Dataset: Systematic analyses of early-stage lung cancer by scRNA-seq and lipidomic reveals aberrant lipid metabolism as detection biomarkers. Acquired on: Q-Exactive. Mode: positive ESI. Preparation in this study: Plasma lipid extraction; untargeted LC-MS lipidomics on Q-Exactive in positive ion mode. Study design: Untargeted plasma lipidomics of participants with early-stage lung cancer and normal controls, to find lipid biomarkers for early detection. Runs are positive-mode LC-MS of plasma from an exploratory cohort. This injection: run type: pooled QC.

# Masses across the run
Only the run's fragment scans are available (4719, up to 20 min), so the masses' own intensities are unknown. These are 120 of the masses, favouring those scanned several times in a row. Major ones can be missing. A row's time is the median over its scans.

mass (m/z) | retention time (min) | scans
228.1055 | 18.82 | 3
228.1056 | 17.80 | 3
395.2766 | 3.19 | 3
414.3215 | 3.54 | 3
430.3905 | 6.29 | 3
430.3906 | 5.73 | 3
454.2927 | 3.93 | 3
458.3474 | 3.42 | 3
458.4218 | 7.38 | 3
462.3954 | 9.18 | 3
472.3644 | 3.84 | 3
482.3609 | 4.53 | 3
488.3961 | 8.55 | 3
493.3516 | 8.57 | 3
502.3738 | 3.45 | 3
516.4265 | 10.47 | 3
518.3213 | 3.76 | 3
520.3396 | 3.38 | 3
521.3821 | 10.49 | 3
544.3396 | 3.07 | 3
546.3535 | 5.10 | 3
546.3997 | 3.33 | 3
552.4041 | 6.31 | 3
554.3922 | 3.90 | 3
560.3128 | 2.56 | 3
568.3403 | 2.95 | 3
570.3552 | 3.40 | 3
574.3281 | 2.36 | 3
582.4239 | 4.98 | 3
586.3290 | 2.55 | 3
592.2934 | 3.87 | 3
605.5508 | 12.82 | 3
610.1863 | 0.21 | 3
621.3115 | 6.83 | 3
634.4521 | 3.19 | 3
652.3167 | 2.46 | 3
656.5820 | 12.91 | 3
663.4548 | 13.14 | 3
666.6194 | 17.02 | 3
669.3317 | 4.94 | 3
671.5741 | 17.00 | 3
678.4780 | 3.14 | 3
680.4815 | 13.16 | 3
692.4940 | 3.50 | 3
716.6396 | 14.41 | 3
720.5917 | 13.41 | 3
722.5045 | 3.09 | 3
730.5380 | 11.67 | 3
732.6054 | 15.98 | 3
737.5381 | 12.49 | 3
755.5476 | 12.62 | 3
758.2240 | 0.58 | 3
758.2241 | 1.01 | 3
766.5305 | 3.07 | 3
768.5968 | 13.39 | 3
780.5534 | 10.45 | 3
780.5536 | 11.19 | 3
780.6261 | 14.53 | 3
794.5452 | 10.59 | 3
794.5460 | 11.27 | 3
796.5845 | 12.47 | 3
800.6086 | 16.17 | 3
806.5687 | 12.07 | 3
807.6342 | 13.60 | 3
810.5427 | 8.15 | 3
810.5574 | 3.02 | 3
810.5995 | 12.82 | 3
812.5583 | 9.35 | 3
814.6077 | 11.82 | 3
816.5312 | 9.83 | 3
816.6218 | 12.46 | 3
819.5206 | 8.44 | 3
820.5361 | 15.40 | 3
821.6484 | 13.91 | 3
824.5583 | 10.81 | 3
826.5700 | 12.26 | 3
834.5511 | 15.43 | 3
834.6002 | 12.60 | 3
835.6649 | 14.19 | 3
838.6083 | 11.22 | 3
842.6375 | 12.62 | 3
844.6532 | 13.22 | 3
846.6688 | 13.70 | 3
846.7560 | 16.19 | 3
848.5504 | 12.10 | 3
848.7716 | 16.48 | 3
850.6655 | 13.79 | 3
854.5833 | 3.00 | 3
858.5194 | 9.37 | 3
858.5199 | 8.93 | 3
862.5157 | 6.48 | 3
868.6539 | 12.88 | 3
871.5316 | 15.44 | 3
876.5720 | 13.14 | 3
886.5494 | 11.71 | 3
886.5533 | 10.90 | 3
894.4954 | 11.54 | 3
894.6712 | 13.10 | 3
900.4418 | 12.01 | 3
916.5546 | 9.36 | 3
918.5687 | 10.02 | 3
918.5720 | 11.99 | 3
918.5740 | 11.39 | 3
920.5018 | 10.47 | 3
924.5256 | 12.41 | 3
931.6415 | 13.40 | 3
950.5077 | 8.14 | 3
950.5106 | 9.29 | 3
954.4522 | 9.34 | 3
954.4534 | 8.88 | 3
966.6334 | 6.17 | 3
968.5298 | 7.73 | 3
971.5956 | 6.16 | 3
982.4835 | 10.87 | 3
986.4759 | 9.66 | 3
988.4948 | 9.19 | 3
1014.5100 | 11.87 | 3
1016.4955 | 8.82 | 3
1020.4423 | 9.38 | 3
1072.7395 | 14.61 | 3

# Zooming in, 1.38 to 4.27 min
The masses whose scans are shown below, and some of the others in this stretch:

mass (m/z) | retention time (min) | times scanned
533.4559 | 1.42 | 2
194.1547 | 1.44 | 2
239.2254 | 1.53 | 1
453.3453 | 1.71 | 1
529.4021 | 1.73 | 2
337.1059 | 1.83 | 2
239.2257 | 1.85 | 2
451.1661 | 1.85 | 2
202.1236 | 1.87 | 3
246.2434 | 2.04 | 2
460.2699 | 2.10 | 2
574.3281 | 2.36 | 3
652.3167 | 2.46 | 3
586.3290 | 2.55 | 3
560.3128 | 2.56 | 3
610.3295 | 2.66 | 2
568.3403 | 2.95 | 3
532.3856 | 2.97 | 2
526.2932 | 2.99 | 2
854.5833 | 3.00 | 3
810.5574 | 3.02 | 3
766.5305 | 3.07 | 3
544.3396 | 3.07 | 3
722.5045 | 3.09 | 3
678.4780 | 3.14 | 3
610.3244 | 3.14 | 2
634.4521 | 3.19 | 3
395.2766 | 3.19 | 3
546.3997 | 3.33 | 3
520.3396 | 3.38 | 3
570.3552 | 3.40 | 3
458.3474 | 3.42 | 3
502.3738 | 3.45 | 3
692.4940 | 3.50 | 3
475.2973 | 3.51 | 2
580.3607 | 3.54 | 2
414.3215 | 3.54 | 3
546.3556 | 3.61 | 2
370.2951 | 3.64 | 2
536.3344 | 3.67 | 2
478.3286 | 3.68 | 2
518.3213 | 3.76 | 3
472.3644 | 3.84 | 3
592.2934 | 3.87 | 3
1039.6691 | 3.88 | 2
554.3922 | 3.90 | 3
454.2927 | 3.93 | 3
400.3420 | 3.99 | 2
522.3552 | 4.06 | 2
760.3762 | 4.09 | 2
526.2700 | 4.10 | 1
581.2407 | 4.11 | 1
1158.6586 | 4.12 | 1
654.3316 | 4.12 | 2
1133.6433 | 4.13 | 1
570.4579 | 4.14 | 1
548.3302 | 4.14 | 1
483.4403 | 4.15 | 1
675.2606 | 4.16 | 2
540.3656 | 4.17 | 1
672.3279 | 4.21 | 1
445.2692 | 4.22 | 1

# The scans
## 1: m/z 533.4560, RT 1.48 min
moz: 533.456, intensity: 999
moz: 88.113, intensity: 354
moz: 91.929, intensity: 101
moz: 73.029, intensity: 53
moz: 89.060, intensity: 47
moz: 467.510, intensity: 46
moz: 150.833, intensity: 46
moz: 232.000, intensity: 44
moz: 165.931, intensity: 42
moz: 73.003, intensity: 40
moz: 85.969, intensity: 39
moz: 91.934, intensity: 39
Composition C32H62NaO4+; not identified further. Another ion of the same compound would help confirm this.

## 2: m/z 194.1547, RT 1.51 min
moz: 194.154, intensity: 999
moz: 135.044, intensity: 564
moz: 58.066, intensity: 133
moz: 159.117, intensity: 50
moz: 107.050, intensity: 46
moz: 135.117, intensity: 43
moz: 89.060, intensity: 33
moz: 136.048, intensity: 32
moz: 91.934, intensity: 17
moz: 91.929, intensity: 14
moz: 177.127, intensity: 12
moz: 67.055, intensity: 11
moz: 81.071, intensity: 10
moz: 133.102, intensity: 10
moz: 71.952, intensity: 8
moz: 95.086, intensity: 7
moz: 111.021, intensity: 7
Ion C12H20NO+, likely [M+H]+ of C12H19NO; structure open.

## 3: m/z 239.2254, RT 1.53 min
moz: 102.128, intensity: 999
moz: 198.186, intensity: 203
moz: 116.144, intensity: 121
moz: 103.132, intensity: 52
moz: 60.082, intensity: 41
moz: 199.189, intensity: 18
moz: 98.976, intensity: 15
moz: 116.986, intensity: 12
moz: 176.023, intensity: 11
Fragments with one fitting formula: 116.144 C7H18N+, 102.128 C6H16N+.

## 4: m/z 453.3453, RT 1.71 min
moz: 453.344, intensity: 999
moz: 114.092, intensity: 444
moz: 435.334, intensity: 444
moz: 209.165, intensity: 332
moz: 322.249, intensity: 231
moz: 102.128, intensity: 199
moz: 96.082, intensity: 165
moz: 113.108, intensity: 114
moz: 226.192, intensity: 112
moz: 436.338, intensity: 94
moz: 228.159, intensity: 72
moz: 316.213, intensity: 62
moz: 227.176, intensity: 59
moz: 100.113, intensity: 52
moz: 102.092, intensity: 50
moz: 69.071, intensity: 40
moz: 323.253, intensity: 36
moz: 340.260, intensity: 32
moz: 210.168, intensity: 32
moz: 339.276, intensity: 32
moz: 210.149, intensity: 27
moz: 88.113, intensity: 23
Composition C24H45N4O4+; not identified further.

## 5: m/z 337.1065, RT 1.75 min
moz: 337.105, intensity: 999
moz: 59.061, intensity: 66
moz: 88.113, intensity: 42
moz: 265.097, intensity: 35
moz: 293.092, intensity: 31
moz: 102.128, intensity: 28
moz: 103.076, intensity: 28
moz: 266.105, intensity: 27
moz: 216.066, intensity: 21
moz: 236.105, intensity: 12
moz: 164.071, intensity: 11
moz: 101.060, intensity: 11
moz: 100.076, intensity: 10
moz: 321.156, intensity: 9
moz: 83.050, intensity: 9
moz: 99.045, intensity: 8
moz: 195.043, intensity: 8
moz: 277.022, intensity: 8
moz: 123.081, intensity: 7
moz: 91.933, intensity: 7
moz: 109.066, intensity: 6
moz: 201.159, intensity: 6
Tentative composition C15H22KO6+. Another ion of the same compound would help confirm this.

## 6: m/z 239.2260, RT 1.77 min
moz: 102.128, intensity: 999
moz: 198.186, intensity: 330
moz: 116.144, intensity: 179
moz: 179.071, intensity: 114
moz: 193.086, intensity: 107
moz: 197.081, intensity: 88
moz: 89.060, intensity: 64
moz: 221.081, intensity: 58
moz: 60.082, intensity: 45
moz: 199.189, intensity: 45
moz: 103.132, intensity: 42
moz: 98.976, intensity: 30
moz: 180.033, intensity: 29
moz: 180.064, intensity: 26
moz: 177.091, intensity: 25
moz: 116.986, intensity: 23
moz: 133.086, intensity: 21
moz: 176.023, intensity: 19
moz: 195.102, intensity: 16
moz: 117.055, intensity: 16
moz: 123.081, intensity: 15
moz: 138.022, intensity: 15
Not annotated.

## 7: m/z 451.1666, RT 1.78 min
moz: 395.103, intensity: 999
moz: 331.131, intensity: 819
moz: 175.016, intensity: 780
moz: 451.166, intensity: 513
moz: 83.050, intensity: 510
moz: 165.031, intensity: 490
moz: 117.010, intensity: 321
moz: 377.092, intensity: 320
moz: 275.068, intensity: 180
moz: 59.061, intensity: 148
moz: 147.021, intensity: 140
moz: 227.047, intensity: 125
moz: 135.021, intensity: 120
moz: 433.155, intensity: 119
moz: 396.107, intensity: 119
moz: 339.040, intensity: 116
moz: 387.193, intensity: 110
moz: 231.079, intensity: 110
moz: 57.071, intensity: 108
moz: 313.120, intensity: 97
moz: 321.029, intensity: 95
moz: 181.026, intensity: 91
Losses from the precursor: H2O to 433.155. Tentative composition C19H33O8P2+.

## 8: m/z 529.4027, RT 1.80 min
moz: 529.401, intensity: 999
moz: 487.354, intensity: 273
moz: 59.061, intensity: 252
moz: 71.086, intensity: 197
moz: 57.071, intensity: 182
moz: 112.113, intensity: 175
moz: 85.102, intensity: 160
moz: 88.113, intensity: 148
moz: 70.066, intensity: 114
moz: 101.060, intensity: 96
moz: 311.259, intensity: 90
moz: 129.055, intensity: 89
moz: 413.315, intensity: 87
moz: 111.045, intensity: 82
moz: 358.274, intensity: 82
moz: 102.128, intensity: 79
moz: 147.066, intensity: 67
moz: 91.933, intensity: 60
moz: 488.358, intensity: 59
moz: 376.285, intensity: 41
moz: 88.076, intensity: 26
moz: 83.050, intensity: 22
Ion C32H53N2O4+, likely [M]+ of C32H53N2O4; structure open.

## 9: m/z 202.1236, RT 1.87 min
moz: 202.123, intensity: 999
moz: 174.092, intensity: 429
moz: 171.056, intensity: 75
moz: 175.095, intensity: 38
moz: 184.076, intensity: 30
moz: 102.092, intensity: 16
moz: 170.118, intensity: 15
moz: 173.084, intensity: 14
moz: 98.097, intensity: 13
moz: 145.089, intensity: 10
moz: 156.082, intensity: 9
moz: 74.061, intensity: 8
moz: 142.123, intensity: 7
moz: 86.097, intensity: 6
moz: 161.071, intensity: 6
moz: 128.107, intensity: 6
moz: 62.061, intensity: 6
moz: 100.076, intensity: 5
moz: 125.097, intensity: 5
Tentative composition C13H16NO+.
Ranked candidates for C13H15NO [M+H]+: 6-ethoxy-2,4-dimethylquinoline, CCOc1ccc2nc(C)cc(C)c2c1 0.37; not listed 0.63

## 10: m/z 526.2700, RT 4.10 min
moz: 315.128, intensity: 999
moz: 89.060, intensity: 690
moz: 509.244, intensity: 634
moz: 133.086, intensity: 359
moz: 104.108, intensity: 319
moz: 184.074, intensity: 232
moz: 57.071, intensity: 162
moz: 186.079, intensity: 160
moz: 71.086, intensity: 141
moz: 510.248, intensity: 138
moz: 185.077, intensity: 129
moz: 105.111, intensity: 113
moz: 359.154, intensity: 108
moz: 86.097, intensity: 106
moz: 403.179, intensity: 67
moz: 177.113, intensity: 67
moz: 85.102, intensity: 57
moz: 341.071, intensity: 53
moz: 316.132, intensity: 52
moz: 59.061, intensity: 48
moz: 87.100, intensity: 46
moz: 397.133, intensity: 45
Losses from the precursor: NH3 to 509.244. Fragments with one fitting formula: 104.108 C5H14NO+, 89.060 C4H9O2+, 86.097 C5H12N+, 71.086 C5H11+, 57.071 C4H9+. Often a marker: 104.108 (choline), 89.060 (polyethylene glycol unit); isomers are possible.

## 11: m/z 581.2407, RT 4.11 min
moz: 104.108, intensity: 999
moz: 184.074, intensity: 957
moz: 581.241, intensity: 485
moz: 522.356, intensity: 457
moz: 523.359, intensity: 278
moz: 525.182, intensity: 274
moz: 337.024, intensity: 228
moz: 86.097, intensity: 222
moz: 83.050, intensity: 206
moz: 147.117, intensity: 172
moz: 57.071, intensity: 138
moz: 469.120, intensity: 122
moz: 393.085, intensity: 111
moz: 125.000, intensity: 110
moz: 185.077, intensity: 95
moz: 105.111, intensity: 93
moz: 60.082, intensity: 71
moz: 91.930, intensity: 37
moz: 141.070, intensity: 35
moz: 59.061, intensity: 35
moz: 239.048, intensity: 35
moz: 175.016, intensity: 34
Losses from the precursor: C4H8 to 525.182. Fragments with one fitting formula: 104.108 C5H14NO+, 86.097 C5H12N+, 60.082 C3H10N+, 57.071 C4H9+. Often a marker: 104.108 (choline); isomers are possible.

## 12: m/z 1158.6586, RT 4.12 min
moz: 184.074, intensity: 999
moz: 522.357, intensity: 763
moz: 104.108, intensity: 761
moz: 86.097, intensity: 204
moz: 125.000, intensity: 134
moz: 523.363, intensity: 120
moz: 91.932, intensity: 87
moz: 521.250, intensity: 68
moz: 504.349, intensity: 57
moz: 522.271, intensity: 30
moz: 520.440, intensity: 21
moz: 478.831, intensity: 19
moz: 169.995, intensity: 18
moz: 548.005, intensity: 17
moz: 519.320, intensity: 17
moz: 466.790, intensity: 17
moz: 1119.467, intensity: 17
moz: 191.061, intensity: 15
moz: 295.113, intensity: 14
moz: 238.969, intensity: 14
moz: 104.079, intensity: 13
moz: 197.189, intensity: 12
Fragments with one fitting formula: 104.108 C5H14NO+, 86.097 C5H12N+. Often a marker: 104.108 (choline); isomers are possible.

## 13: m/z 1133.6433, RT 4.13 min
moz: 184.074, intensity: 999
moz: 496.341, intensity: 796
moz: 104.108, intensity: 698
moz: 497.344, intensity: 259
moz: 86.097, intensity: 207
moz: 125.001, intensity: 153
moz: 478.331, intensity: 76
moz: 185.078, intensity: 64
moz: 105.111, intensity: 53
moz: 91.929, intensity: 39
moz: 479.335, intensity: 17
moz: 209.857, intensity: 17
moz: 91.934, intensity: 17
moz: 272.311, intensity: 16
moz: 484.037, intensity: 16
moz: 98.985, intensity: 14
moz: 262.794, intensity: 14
Fragments with one fitting formula: 104.108 C5H14NO+, 86.097 C5H12N+. Often a marker: 104.108 (choline); isomers are possible.

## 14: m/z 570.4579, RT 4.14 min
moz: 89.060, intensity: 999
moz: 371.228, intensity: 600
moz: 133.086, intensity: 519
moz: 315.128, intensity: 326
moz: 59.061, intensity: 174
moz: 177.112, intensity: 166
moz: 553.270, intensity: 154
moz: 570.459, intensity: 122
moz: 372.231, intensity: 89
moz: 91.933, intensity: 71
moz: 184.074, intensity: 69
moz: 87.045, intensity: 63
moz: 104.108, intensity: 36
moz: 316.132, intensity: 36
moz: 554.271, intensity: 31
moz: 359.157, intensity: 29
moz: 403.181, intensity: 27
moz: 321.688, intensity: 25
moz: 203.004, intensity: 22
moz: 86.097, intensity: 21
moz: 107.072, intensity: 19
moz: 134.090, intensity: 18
Ion C29H64NO9+, likely [M+NH4]+ of C29H60O9; structure open. Class: Organooxygen compounds. This scan alone may not settle the call.
Ranked candidates for C29H60O9 [M+NH4]+: CCCCCCCCCCCC(C)OCCOCCOCCOCCOCCOCCOCCOCCO 0.23; CCCCCCCCCCCCCOCCOCCOCCOCCOCCOCCOCCOCCO 0.13; CCCCCCCCCCC(CC)OCCOCCOCCOCCOCCOCCOCCOCCO (in silico) 0.03; CCCCCCC(CCCCCC)OCCOCCOCCOCCOCCOCCOCCOCCO (in silico) 0.03; not listed 0.58

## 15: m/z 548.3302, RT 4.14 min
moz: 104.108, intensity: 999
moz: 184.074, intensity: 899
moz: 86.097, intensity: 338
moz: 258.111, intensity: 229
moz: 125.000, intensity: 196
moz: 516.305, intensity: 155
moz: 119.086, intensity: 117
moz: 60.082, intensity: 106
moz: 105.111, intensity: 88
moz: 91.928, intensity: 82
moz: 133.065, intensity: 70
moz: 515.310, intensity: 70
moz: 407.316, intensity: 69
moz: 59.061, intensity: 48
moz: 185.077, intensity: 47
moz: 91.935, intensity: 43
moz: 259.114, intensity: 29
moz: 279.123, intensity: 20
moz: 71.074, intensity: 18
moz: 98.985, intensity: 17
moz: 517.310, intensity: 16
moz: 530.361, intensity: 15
Losses from the precursor: CH4O to 516.305. Fragments with one fitting formula: 104.108 C5H14NO+, 86.097 C5H12N+, 60.082 C3H10N+. Often a marker: 104.108 (choline); isomers are possible.

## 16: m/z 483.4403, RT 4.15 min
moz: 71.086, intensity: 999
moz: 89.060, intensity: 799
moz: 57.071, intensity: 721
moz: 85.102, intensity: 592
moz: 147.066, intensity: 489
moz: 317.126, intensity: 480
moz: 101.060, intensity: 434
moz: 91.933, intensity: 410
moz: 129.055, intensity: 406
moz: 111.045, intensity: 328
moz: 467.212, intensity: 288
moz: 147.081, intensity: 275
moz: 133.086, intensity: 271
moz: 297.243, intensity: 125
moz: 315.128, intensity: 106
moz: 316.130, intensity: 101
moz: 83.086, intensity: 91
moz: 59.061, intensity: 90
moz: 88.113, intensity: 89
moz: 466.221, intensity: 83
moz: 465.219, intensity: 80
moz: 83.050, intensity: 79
Tentative composition C30H59O4+.
Ranked candidates for C30H58O4 [M+H]+: didodecyl hexanedioate, CCCCCCCCCCCCOC(=O)CCCCC(=O)OCCCCCCCCCCCC 0.05; bis(10-methylundecyl) hexanedioate, CC(C)CCCCCCCCCOC(=O)CCCCC(=O)OCCCCCCCCCC(C)C 0.05; not listed 0.90

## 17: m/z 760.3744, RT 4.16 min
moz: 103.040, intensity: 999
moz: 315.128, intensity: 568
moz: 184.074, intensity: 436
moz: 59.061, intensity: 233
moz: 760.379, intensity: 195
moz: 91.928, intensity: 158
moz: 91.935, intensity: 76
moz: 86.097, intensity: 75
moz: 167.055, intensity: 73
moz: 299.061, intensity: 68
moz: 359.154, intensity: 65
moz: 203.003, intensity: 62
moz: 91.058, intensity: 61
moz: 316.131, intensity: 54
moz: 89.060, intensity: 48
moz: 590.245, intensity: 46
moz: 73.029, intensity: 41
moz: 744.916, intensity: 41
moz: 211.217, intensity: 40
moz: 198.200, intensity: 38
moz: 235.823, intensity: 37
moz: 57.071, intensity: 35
Fragments with one fitting formula: 103.040 C4H7O3+, 86.097 C5H12N+, 59.061 C2H7N2+.

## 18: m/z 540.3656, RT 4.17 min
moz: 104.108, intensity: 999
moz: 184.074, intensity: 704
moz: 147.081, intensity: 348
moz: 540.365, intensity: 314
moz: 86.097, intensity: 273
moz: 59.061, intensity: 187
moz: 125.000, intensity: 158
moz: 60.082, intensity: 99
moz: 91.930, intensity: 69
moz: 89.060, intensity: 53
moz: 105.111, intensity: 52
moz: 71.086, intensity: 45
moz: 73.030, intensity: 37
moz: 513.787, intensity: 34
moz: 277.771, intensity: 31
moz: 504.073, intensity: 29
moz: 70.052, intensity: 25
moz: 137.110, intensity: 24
Tentatively the lipid LPC 18:0;O (C26H54NO8P, [M+H]+).

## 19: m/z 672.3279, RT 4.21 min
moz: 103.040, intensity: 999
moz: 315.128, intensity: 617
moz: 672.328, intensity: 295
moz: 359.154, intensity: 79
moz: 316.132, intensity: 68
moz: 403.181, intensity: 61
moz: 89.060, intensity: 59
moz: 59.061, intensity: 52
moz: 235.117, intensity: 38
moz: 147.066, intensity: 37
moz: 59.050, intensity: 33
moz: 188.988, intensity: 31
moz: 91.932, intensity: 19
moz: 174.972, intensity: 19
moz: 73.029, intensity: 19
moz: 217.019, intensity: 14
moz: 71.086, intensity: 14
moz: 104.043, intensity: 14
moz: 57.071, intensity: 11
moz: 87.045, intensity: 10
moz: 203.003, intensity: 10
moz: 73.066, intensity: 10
Fragments with one fitting formula: 103.040 C4H7O3+, 89.060 C4H9O2+, 59.061 C2H7N2+.

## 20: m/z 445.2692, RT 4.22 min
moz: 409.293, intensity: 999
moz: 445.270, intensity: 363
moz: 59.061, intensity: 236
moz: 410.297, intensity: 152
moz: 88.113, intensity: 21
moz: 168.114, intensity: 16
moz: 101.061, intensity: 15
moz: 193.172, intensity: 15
Losses from the precursor: HCl to 409.293. Fragments with one fitting formula: 59.061 C2H7N2+.

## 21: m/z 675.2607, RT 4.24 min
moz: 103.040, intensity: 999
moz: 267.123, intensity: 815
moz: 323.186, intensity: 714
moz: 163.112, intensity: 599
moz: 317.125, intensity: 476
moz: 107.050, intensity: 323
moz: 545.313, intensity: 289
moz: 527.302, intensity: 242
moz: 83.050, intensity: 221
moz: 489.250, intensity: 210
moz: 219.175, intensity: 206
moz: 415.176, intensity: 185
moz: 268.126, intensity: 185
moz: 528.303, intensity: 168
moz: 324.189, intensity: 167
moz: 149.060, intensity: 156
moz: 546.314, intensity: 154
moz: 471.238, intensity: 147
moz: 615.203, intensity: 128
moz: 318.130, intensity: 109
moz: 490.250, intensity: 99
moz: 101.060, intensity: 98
Fragments with one fitting formula: 103.040 C4H7O3+.

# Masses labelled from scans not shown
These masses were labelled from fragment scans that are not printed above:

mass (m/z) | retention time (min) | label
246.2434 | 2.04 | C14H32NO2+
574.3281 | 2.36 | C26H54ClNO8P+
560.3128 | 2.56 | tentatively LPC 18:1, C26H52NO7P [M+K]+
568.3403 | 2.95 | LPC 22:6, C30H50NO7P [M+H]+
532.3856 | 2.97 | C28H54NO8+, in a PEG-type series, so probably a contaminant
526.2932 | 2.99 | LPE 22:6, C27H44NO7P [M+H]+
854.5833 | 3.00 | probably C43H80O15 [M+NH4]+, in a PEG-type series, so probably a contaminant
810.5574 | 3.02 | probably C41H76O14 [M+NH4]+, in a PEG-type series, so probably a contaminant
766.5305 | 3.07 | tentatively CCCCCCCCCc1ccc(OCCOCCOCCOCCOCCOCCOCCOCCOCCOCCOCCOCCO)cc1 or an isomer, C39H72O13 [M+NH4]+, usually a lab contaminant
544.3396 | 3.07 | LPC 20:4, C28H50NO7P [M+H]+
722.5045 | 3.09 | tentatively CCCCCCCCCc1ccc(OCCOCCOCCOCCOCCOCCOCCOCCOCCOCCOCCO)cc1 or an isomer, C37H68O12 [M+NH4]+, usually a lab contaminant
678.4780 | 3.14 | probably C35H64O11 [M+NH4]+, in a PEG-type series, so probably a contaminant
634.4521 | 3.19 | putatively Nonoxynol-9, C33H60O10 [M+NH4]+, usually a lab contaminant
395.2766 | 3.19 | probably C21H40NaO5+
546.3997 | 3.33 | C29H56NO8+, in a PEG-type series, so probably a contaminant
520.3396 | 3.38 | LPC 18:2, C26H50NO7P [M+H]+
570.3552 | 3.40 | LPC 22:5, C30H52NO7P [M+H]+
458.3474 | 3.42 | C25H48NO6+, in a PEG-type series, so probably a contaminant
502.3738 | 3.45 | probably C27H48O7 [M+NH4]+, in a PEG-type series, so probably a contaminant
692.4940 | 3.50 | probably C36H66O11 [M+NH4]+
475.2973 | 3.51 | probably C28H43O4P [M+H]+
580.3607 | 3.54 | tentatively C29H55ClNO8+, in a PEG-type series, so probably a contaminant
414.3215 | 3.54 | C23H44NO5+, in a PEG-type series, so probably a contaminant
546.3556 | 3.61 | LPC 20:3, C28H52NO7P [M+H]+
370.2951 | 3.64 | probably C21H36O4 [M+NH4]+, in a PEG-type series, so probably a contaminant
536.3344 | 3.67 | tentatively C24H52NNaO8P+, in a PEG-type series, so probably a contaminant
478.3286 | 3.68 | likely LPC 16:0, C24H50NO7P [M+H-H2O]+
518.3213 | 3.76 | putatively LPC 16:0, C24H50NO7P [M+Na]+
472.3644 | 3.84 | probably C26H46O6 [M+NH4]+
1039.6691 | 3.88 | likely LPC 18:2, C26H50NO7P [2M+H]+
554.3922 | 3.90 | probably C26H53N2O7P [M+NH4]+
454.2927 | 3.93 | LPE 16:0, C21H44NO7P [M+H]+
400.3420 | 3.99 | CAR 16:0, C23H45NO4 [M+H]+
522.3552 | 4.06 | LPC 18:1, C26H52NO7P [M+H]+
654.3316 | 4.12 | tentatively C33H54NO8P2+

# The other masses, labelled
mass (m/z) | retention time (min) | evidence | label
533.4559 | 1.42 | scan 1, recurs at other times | probably C32H62NaO4+ (perhaps background, or a peak's tail)
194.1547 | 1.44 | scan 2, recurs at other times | probably C12H19NO [M+H]+ (perhaps background, or a peak's tail)
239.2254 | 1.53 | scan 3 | no label
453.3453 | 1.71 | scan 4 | C24H45N4O4+
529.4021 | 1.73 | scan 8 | probably C32H53N2O4 [M]+
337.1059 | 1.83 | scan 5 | tentatively C15H22KO6+
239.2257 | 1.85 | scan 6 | no label
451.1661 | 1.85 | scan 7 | tentatively C19H33O8P2+
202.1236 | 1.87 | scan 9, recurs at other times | tentatively C13H16NO+ (perhaps background, or a peak's tail)
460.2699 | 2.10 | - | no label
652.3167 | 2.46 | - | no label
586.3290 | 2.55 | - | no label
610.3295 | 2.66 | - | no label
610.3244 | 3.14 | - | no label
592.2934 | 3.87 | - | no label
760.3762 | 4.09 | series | likely an ethoxylated polymer, one of a series with steps of C2H4O
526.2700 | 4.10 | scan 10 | no label
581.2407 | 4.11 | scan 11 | no label
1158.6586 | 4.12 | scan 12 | no label
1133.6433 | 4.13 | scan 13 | no label
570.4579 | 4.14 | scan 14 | probably C29H60O9 [M+NH4]+
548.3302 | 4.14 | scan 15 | no label
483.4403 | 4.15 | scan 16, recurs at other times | tentatively C30H59O4+ (perhaps background, or a peak's tail)
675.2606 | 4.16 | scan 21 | no label
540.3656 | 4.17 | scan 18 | tentatively LPC 18:0;O, C26H54NO8P [M+H]+
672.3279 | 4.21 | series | likely an ethoxylated polymer, one of a series with steps of C2H4O
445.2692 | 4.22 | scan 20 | no label